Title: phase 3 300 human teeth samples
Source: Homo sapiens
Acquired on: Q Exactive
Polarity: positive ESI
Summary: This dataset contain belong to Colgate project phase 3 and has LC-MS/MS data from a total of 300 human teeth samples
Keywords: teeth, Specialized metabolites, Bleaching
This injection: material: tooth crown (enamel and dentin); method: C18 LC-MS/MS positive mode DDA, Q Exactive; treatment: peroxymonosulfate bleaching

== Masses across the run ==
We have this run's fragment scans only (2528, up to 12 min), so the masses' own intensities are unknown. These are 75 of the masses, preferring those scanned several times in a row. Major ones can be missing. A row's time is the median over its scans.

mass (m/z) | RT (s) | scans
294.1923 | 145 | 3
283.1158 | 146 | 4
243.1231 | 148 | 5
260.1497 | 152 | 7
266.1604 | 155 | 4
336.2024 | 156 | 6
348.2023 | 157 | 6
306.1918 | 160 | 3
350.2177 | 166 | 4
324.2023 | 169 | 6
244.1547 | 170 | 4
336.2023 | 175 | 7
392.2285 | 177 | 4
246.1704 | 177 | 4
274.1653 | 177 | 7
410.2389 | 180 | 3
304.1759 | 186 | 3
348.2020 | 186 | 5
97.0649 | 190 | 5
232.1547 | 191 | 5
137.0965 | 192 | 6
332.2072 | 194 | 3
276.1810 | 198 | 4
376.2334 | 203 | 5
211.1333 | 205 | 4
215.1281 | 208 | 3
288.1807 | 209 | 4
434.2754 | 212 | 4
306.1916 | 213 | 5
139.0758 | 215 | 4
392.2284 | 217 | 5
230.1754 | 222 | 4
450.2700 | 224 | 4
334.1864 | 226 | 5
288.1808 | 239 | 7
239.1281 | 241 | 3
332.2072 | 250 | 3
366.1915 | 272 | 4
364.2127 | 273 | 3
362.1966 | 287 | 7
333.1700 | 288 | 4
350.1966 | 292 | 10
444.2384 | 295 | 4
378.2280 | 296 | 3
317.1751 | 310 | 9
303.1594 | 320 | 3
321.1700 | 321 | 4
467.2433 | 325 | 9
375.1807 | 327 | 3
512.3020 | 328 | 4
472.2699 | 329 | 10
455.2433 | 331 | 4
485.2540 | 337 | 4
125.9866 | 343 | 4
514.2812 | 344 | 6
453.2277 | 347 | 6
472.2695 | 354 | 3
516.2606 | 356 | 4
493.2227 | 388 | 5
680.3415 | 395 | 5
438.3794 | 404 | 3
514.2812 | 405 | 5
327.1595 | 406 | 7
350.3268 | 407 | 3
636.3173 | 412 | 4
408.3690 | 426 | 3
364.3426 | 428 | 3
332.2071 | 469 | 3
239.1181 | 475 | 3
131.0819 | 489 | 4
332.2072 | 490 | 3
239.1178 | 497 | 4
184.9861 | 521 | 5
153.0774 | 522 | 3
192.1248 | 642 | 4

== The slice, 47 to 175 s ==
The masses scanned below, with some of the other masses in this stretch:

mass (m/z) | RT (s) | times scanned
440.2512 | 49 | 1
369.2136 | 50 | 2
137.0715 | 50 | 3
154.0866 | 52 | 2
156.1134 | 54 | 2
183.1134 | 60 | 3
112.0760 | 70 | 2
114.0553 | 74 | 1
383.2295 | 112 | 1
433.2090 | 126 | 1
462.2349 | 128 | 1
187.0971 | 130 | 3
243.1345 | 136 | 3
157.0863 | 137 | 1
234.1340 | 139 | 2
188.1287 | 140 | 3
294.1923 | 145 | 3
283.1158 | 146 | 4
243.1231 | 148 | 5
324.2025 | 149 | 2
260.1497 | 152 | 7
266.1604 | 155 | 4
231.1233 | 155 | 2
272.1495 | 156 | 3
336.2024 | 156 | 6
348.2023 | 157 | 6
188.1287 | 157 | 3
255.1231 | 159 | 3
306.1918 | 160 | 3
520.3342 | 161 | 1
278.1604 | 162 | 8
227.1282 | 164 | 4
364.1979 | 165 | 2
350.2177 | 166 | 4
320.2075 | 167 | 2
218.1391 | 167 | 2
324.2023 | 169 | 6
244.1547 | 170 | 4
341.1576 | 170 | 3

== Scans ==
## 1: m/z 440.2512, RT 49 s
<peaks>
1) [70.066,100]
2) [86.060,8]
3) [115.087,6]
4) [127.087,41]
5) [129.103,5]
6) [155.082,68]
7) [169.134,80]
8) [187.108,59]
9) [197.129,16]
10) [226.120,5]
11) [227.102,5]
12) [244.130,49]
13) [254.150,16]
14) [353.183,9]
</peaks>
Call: C20H34N5O6+; most likely C20H33N5O6 as [M+H]+. No structure assigned.
Ranked candidates for C20H33N5O6 [M+H]+: CC(NC(=O)C1CCCN1C(=O)CNC(=O)C(NC(=O)C1CCCN1)C(C)C)C(=O)O (in silico) 20%; none of these 80%
Peak formulas, by exact mass: 70.066 C4H8N+; 86.060 C4H8NO+; 115.087 C5H11N2O+; 127.087 C6H11N2O+; 129.103 C6H13N2O+; 155.082 C7H11N2O2+; 169.134 C9H17N2O+; 187.108 C8H15N2O3+; 197.129 C10H17N2O2+; 226.120 C10H16N3O3+; 244.130 C10H18N3O4+ loss of C10H16N2O2; 254.150 C12H20N3O3+ loss of C8H14N2O3; 353.183 C16H25N4O5+ loss of C4H9NO

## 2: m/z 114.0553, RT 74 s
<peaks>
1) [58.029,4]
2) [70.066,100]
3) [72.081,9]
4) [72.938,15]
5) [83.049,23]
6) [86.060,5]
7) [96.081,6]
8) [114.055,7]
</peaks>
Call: The ion is C5H8NO2+.
Peak formulas, by exact mass: 58.029 C2H4NO+ loss of C3H4O; 70.066 C4H8N+ loss of CO2; 86.060 C4H8NO+ loss of CO; 114.055 C5H8NO2+ (precursor)

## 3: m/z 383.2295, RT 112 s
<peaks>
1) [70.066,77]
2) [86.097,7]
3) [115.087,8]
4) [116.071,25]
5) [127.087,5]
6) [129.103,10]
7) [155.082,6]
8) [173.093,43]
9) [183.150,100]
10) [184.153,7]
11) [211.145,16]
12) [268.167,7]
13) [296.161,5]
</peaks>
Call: C18H31N4O5+; most likely C18H30N4O5 as [M+H]+. No structure assigned. Likely class: Polypeptides.
Ranked candidates for C18H30N4O5 [M+H]+: CCC(C)C(NC(=O)C1CCCN1)C(=O)NCC(=O)N1CCCC1C(=O)O (in silico) 7%; CC(C)CC(NC(=O)C1CCCN1)C(=O)NCC(=O)N1CCCC1C(=O)O (in silico) 6%; none of these 87%
Peak formulas, by exact mass: 70.066 C4H8N+; 86.097 C5H12N+; 115.087 C5H11N2O+; 116.071 C5H10NO2+; 127.087 C6H11N2O+; 129.103 C6H13N2O+; 155.082 C7H11N2O2+; 173.093 C7H13N2O3+; 183.150 C10H19N2O+; 211.145 C11H19N2O2+ loss of C7H12N2O3; 268.167 C13H22N3O3+ loss of C5H9NO2; 296.161 C14H22N3O4+ loss of C4H9NO

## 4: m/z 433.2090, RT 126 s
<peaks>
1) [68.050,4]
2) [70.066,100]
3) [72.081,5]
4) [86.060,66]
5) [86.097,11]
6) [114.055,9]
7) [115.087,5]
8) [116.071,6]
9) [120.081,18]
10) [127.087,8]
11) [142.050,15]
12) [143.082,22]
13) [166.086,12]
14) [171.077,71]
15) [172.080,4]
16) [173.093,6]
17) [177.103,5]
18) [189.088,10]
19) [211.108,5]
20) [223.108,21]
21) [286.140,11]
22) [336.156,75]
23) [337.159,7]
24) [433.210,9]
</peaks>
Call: C21H29N4O6+; most likely C21H28N4O6 as [M+H]+. No structure assigned.
Ranked candidates for C21H28N4O6 [M+H]+: O=C(CNC(=O)C1CC(O)CN1C(=O)C1CCCN1)NC(Cc1ccccc1)C(=O)O (in silico) 21%; none of these 79%
Peak formulas, by exact mass: 68.050 C4H6N+; 70.066 C4H8N+; 72.081 C4H10N+; 86.060 C4H8NO+; 86.097 C5H12N+; 114.055 C5H8NO2+; 115.087 C5H11N2O+; 116.071 C5H10NO2+; 120.081 C8H10N+; 127.087 C6H11N2O+; 142.050 C6H8NO3+; 143.082 C6H11N2O2+; 166.086 C9H12NO2+; 171.077 C7H11N2O3+; 173.093 C7H13N2O3+; 177.103 C10H13N2O+; 189.088 C7H13N2O4+; 211.108 C10H15N2O3+; 223.108 C11H15N2O3+; 286.140 C12H20N3O5+ loss of C9H9NO; 336.156 C16H22N3O5+ loss of C5H7NO; 433.210 C21H29N4O6+ (precursor)

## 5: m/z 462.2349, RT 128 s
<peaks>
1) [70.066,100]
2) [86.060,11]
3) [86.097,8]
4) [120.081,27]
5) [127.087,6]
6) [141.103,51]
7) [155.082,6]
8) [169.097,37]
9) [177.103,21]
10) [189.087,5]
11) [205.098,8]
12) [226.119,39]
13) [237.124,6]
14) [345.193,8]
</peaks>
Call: C22H32N5O6+; most likely C22H31N5O6 as [M+H]+. No structure assigned.
Ranked candidates for C22H31N5O6 [M+H]+: CC(NC(=O)C(Cc1ccccc1)NC(=O)CNC(=O)C(C)NC(=O)C1CCCN1)C(=O)O (in silico) 21%; none of these 79%
Peak formulas, by exact mass: 70.066 C4H8N+; 86.060 C4H8NO+; 86.097 C5H12N+; 120.081 C8H10N+; 127.087 C6H11N2O+; 141.103 C7H13N2O+; 155.082 C7H11N2O2+; 169.097 C8H13N2O2+; 177.103 C10H13N2O+; 189.087 C7H13N2O4+; 205.098 C11H13N2O2+; 226.119 C10H16N3O3+; 237.124 C12H17N2O3+; 345.193 C18H25N4O3+ loss of C4H7NO3

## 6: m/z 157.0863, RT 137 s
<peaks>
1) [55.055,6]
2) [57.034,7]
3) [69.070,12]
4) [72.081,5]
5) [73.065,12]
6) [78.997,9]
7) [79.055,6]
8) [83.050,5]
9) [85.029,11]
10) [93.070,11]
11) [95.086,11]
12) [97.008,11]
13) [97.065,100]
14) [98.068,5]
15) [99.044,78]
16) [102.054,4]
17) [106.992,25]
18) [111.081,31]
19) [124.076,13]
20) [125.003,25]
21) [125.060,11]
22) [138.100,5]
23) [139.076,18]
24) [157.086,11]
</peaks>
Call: The ion is C8H13O3+.
Peak formulas, by exact mass: 55.055 C4H7+ loss of C4H6O3; 57.034 C3H5O+ loss of C5H8O2; 69.070 C5H9+ loss of C3H4O3; 73.065 C4H9O+ loss of C4H4O2; 79.055 C6H7+ loss of C2H6O3; 83.050 C5H7O+ loss of C3H6O2; 85.029 C4H5O2+ loss of C4H8O; 93.070 C7H9+ loss of CH2O2 + H2O; 95.086 C7H11+ loss of CH2O3; 97.065 C6H9O+ loss of C2H4O2; 99.044 C5H7O2+ loss of C3H6O; 111.081 C7H11O+ loss of CH2O2; 125.060 C7H9O2+ loss of CH4O; 139.076 C8H11O2+ loss of H2O; 157.086 C8H13O3+ (precursor)

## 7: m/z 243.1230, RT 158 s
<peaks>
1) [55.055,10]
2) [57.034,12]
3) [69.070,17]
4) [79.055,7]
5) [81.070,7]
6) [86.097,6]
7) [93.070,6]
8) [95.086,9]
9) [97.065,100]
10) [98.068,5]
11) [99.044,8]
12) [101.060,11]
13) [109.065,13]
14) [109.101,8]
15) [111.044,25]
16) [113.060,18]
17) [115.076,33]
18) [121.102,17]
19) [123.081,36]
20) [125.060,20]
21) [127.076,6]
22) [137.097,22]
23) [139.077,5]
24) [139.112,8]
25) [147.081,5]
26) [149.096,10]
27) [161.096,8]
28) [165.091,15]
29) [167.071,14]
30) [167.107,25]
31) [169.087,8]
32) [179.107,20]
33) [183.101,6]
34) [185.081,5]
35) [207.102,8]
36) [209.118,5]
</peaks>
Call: C12H19O5+; most likely C12H18O5 as [M+H]+. No structure assigned.
Peak formulas, by exact mass: 55.055 C4H7+ loss of C8H12O5; 57.034 C3H5O+ loss of C9H14O4; 69.070 C5H9+ loss of C7H10O5; 79.055 C6H7+ loss of C6H12O5; 81.070 C6H9+ loss of C6H10O5; 93.070 C7H9+ loss of C5H10O5; 95.086 C7H11+ loss of C5H8O5; 97.065 C6H9O+ loss of C6H10O4; 99.044 C5H7O2+ loss of C7H12O3; 101.060 C5H9O2+ loss of C7H10O3; 109.065 C7H9O+ loss of C5H10O4; 109.101 C8H13+ loss of C4H6O5; 111.044 C6H7O2+ loss of C6H12O3; 113.060 C6H9O2+ loss of C6H10O3; 115.076 C6H11O2+ loss of C6H8O3; 121.102 C9H13+ loss of C3H6O5; 125.060 C7H9O2+ loss of C5H10O3; 127.076 C7H11O2+ loss of C5H8O3; 137.097 C9H13O+ loss of C3H6O4; 139.077 C8H11O2+ loss of C4H8O3; 139.112 C9H15O+ loss of C3H4O4; 147.081 C10H11O+; 149.096 C10H13O+ loss of C2H6O4; 161.096 C11H13O+; 165.091 C10H13O2+ loss of C2H6O3; 167.071 C9H11O3+ loss of C3H8O2; 167.107 C10H15O2+ loss of C2H4O3; 169.087 C9H13O3+ loss of C3H6O2; 179.107 C11H15O2+ loss of CH2O2 + H2O; 183.101 C10H15O3+ loss of C2H4O2; 185.081 C9H13O4+ loss of C3H6O; 207.102 C12H15O3+ loss of 2 H2O

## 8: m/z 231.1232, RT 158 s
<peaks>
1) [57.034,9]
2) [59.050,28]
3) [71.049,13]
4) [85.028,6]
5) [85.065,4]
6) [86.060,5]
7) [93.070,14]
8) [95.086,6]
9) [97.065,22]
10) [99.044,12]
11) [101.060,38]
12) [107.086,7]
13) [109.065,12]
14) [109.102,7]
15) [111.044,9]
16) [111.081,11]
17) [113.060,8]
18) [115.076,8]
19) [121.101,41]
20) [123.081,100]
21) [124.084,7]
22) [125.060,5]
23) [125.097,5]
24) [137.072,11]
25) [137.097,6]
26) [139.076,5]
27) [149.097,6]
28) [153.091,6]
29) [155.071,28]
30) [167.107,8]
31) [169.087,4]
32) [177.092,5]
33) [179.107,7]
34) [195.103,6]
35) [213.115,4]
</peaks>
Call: Ion formula probably C11H19O5+.
Peak formulas, by exact mass: 57.034 C3H5O+ loss of C8H14O4; 59.050 C3H7O+ loss of C8H12O4; 71.049 C4H7O+ loss of C7H12O4; 85.028 C4H5O2+ loss of C7H14O3; 85.065 C5H9O+ loss of C6H10O4; 93.070 C7H9+ loss of C4H10O5; 95.086 C7H11+ loss of C4H8O5; 97.065 C6H9O+ loss of C5H10O4; 99.044 C5H7O2+ loss of C6H12O3; 101.060 C5H9O2+ loss of C6H10O3; 107.086 C8H11+ loss of C3H8O5; 109.065 C7H9O+ loss of C4H10O4; 109.102 C8H13+ loss of C3H6O5; 111.044 C6H7O2+ loss of C5H12O3; 111.081 C7H11O+ loss of C4H8O4; 113.060 C6H9O2+ loss of C5H10O3; 115.076 C6H11O2+ loss of C5H8O3; 121.101 C9H13+ loss of C2H6O5; 125.060 C7H9O2+ loss of C4H10O3; 125.097 C8H13O+ loss of C3H6O4; 137.097 C9H13O+ loss of C2H6O4; 139.076 C8H11O2+ loss of C3H8O3; 149.097 C10H13O+; 153.091 C9H13O2+ loss of C2H6O3; 155.071 C8H11O3+ loss of C3H8O2; 167.107 C10H15O2+ loss of CH2O2 + H2O; 169.087 C9H13O3+ loss of C2H6O2; 177.092 C11H13O2+ loss of 3 H2O; 195.103 C11H15O3+ loss of 2 H2O

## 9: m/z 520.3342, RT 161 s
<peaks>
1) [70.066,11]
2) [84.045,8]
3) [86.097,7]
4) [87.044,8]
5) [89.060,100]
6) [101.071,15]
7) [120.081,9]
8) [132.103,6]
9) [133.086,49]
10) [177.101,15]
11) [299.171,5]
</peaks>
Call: The ion is C22H50NO12+. Likely class: Organooxygen compounds.
Peak formulas, by exact mass: 87.044 C4H7O2+; 89.060 C4H9O2+; 133.086 C6H13O3+; 299.171 C12H27O8+

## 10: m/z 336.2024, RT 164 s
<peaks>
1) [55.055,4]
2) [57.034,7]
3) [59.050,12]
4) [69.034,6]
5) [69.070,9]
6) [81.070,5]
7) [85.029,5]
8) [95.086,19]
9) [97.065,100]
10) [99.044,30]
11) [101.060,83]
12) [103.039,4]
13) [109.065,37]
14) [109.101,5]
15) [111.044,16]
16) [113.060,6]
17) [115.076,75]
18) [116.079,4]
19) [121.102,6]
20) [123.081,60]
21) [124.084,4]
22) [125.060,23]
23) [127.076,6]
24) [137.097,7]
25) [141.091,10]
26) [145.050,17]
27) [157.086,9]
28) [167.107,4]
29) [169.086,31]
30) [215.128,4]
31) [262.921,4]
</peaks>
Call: C15H30NO7+; most likely C15H26O7 as [M+NH4]+. No structure assigned.
Peak formulas, by exact mass: 55.055 C4H7+; 57.034 C3H5O+; 59.050 C3H7O+; 69.034 C4H5O+; 69.070 C5H9+; 81.070 C6H9+; 85.029 C4H5O2+; 95.086 C7H11+; 97.065 C6H9O+; 99.044 C5H7O2+; 101.060 C5H9O2+; 103.039 C4H7O3+; 109.065 C7H9O+; 109.101 C8H13+; 111.044 C6H7O2+; 113.060 C6H9O2+; 115.076 C6H11O2+; 121.102 C9H13+; 125.060 C7H9O2+; 127.076 C7H11O2+; 137.097 C9H13O+; 141.091 C8H13O2+ loss of C7H17NO5; 145.050 C6H9O4+ loss of C9H21NO3; 157.086 C8H13O3+ loss of C7H17NO4; 167.107 C10H15O2+; 169.086 C9H13O3+; 215.128 C11H19O4+ loss of C4H11NO3

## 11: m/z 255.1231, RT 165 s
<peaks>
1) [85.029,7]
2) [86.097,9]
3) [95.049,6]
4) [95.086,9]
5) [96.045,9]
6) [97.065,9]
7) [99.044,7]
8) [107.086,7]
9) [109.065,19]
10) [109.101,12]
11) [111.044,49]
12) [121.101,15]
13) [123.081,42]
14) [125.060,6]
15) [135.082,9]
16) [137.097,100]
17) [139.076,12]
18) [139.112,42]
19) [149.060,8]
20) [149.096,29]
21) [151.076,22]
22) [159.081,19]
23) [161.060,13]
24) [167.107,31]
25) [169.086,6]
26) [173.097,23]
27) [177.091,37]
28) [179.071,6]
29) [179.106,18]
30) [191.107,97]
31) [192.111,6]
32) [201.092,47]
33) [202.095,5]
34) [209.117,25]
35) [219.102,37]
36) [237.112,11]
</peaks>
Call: The ion is C13H19O5+.
Peak formulas, by exact mass: 85.029 C4H5O2+ loss of C9H14O3; 95.049 C6H7O+ loss of C7H12O4; 95.086 C7H11+ loss of C6H8O5; 97.065 C6H9O+ loss of C7H10O4; 99.044 C5H7O2+ loss of C8H12O3; 107.086 C8H11+ loss of C5H8O5; 109.065 C7H9O+ loss of C6H10O4; 109.101 C8H13+ loss of C5H6O5; 111.044 C6H7O2+ loss of C7H12O3; 121.101 C9H13+ loss of C4H6O5; 125.060 C7H9O2+ loss of C6H10O3; 135.082 C9H11O+ loss of C4H8O4; 137.097 C9H13O+ loss of C4H6O4; 139.076 C8H11O2+ loss of C5H8O3; 139.112 C9H15O+ loss of C4H4O4; 149.060 C9H9O2+ loss of C4H10O3; 149.096 C10H13O+ loss of C3H6O4; 151.076 C9H11O2+ loss of C4H8O3; 159.081 C11H11O+; 161.060 C10H9O2+; 167.107 C10H15O2+ loss of C3H4O3; 169.086 C9H13O3+ loss of C4H6O2; 173.097 C12H13O+; 177.091 C11H13O2+ loss of C2H6O3; 179.071 C10H11O3+ loss of C3H8O2; 179.106 C11H15O2+ loss of C2H4O3; 191.107 C12H15O2+ loss of CH2O2 + H2O; 201.092 C13H13O2+ loss of 3 H2O; 209.117 C12H17O3+ loss of CH2O2; 219.102 C13H15O3+ loss of 2 H2O; 237.112 C13H17O4+ loss of H2O

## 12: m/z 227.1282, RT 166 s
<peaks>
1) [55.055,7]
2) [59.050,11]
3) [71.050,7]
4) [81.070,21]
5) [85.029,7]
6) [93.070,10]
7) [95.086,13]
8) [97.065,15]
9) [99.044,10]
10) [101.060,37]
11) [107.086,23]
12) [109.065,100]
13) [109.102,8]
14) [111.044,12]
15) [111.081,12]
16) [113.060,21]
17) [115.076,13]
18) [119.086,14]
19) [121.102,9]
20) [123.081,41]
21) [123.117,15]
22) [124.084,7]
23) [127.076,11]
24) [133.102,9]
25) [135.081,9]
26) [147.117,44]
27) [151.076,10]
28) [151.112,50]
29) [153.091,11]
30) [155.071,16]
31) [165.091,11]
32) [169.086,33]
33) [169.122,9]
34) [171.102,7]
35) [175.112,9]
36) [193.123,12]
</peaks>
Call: The ion is C12H19O4+.
Peak formulas, by exact mass: 55.055 C4H7+ loss of C8H12O4; 59.050 C3H7O+ loss of C9H12O3; 71.050 C4H7O+ loss of C8H12O3; 81.070 C6H9+ loss of C6H10O4; 85.029 C4H5O2+ loss of C8H14O2; 93.070 C7H9+ loss of C5H10O4; 95.086 C7H11+ loss of C5H8O4; 97.065 C6H9O+ loss of C6H10O3; 99.044 C5H7O2+ loss of C7H12O2; 101.060 C5H9O2+ loss of C7H10O2; 107.086 C8H11+ loss of C4H8O4; 109.065 C7H9O+ loss of C5H10O3; 109.102 C8H13+ loss of C4H6O4; 111.044 C6H7O2+ loss of C6H12O2; 111.081 C7H11O+ loss of C5H8O3; 113.060 C6H9O2+ loss of C6H10O2; 115.076 C6H11O2+ loss of C6H8O2; 119.086 C9H11+ loss of C3H8O4; 121.102 C9H13+ loss of C3H6O4; 123.117 C9H15+ loss of C3H4O4; 127.076 C7H11O2+ loss of C5H8O2; 133.102 C10H13+ loss of C2H6O4; 135.081 C9H11O+ loss of C3H8O3; 147.117 C11H15+ loss of CH4O4; 151.076 C9H11O2+ loss of C3H8O2; 151.112 C10H15O+ loss of C2H4O3; 153.091 C9H13O2+ loss of C3H6O2; 155.071 C8H11O3+ loss of C4H8O; 165.091 C10H13O2+ loss of C2H6O2; 169.086 C9H13O3+ loss of C3H6O; 169.122 C10H17O2+ loss of C2H2O2; 171.102 C9H15O3+ loss of C3H4O

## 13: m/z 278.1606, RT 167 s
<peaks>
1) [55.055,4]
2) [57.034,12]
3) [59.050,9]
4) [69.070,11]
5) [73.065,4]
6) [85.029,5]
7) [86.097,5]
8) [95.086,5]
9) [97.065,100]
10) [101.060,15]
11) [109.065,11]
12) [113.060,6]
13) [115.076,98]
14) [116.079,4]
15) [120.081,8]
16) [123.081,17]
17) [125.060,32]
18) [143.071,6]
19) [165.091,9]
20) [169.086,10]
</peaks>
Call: C12H24NO6+; most likely C12H20O6 as [M+NH4]+. No structure assigned.
Peak formulas, by exact mass: 55.055 C4H7+; 57.034 C3H5O+; 59.050 C3H7O+; 69.070 C5H9+; 73.065 C4H9O+; 85.029 C4H5O2+ loss of C8H19NO4; 95.086 C7H11+ loss of C5H13NO6; 97.065 C6H9O+ loss of C6H15NO5; 101.060 C5H9O2+ loss of C7H15NO4; 109.065 C7H9O+; 113.060 C6H9O2+ loss of C6H15NO4; 115.076 C6H11O2+ loss of C6H13NO4; 125.060 C7H9O2+; 143.071 C7H11O3+ loss of C5H13NO3; 165.091 C10H13O2+; 169.086 C9H13O3+

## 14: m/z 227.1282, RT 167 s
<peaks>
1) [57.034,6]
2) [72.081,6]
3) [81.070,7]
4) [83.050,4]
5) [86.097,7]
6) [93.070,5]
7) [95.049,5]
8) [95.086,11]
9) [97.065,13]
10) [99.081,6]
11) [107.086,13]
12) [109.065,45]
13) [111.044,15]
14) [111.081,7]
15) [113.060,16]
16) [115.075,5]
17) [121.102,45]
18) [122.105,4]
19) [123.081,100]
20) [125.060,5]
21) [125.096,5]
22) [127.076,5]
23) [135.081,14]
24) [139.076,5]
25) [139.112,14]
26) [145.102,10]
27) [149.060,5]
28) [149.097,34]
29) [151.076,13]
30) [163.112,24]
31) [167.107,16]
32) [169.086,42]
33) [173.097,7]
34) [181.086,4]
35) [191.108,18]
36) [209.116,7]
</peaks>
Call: The ion is C12H19O4+.
Peak formulas, by exact mass: 57.034 C3H5O+ loss of C9H14O3; 81.070 C6H9+ loss of C6H10O4; 83.050 C5H7O+ loss of C7H12O3; 93.070 C7H9+ loss of C5H10O4; 95.049 C6H7O+ loss of C6H12O3; 95.086 C7H11+ loss of C5H8O4; 97.065 C6H9O+ loss of C6H10O3; 99.081 C6H11O+ loss of C6H8O3; 107.086 C8H11+ loss of C4H8O4; 109.065 C7H9O+ loss of C5H10O3; 111.044 C6H7O2+ loss of C6H12O2; 111.081 C7H11O+ loss of C5H8O3; 113.060 C6H9O2+ loss of C6H10O2; 115.075 C6H11O2+ loss of C6H8O2; 121.102 C9H13+ loss of C3H6O4; 125.060 C7H9O2+ loss of C5H10O2; 125.096 C8H13O+ loss of C4H6O3; 127.076 C7H11O2+ loss of C5H8O2; 135.081 C9H11O+ loss of C3H8O3; 139.076 C8H11O2+ loss of C4H8O2; 139.112 C9H15O+ loss of C3H4O3; 145.102 C11H13+; 149.060 C9H9O2+; 149.097 C10H13O+ loss of C2H6O3; 151.076 C9H11O2+ loss of C3H8O2; 163.112 C11H15O+ loss of CH2O2 + H2O; 167.107 C10H15O2+ loss of C2H4O2; 169.086 C9H13O3+ loss of C3H6O; 173.097 C12H13O+ loss of 3 H2O; 181.086 C10H13O3+ loss of C2H6O; 191.108 C12H15O2+ loss of 2 H2O

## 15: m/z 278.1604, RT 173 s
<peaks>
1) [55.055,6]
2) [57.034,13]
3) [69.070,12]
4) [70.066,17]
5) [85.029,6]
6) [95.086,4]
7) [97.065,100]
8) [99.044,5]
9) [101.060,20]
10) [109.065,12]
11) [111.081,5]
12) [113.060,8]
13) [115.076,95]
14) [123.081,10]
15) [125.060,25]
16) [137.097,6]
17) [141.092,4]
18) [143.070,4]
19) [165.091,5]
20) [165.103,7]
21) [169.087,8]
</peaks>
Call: C12H24NO6+; most likely C12H20O6 as [M+NH4]+. No structure assigned.
Peak formulas, by exact mass: 55.055 C4H7+; 57.034 C3H5O+; 69.070 C5H9+; 85.029 C4H5O2+ loss of C8H19NO4; 95.086 C7H11+ loss of C5H13NO6; 97.065 C6H9O+ loss of C6H15NO5; 99.044 C5H7O2+ loss of C7H17NO4; 101.060 C5H9O2+ loss of C7H15NO4; 109.065 C7H9O+; 111.081 C7H11O+ loss of C5H13NO5; 113.060 C6H9O2+ loss of C6H15NO4; 115.076 C6H11O2+ loss of C6H13NO4; 125.060 C7H9O2+; 137.097 C9H13O+; 141.092 C8H13O2+ loss of C4H11NO4; 143.070 C7H11O3+ loss of C5H13NO3; 165.091 C10H13O2+; 169.087 C9H13O3+

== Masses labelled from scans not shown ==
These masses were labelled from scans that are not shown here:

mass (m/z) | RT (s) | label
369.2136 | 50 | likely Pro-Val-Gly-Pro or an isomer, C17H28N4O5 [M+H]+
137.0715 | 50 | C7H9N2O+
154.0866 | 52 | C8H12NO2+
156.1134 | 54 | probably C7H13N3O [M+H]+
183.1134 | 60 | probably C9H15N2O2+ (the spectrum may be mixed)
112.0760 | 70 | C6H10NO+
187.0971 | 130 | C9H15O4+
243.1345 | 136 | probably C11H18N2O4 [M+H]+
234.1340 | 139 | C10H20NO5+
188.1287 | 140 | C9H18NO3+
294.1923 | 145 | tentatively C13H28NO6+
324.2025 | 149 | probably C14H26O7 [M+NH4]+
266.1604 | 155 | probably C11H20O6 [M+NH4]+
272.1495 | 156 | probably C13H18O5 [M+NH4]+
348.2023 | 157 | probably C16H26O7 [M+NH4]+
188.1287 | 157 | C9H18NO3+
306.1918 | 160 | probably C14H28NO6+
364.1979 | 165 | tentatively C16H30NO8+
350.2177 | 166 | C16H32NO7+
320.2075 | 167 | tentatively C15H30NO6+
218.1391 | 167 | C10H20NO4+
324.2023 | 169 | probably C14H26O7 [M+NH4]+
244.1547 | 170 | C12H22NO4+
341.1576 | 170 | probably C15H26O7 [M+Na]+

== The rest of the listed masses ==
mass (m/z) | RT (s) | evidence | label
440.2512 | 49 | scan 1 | probably C20H33N5O6 [M+H]+
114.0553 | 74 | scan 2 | C5H8NO2+
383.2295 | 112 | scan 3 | probably C18H30N4O5 [M+H]+
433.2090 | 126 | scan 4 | probably C21H28N4O6 [M+H]+
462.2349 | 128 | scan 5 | probably C22H31N5O6 [M+H]+
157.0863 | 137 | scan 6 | C8H13O3+
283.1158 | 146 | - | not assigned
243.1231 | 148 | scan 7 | probably C12H18O5 [M+H]+
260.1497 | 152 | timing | probably [M+NH4]+ of the molecule that gives 243.1231 (C12H18O5)
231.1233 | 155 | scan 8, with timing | probably [M+H-H2O]+ of the molecule that gives 266.1604 (C11H20O6)
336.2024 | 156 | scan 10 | probably C15H26O7 [M+NH4]+
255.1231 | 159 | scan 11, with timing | probably [M+H]+ of the molecule that gives 272.1495 (C13H18O5)
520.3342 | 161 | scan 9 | C22H50NO12+
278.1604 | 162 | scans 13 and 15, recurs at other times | probably C12H20O6 [M+NH4]+ (perhaps background, or a peak's tail)
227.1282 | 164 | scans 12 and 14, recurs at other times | C12H19O4+ (perhaps background, or a peak's tail)

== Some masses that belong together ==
- At 148 s, 2 masses probably come from one molecule, C12H18O5: 243.1231 [M+H]+ and 260.1497 [M+NH4]+.
- At 155 s, 2 masses probably come from one molecule, C11H20O6: 266.1604 [M+NH4]+ and 231.1233 [M+H-H2O]+.
- At 156 s, 2 masses probably come from one molecule, C13H18O5: 272.1495 [M+NH4]+ and 255.1231 [M+H]+.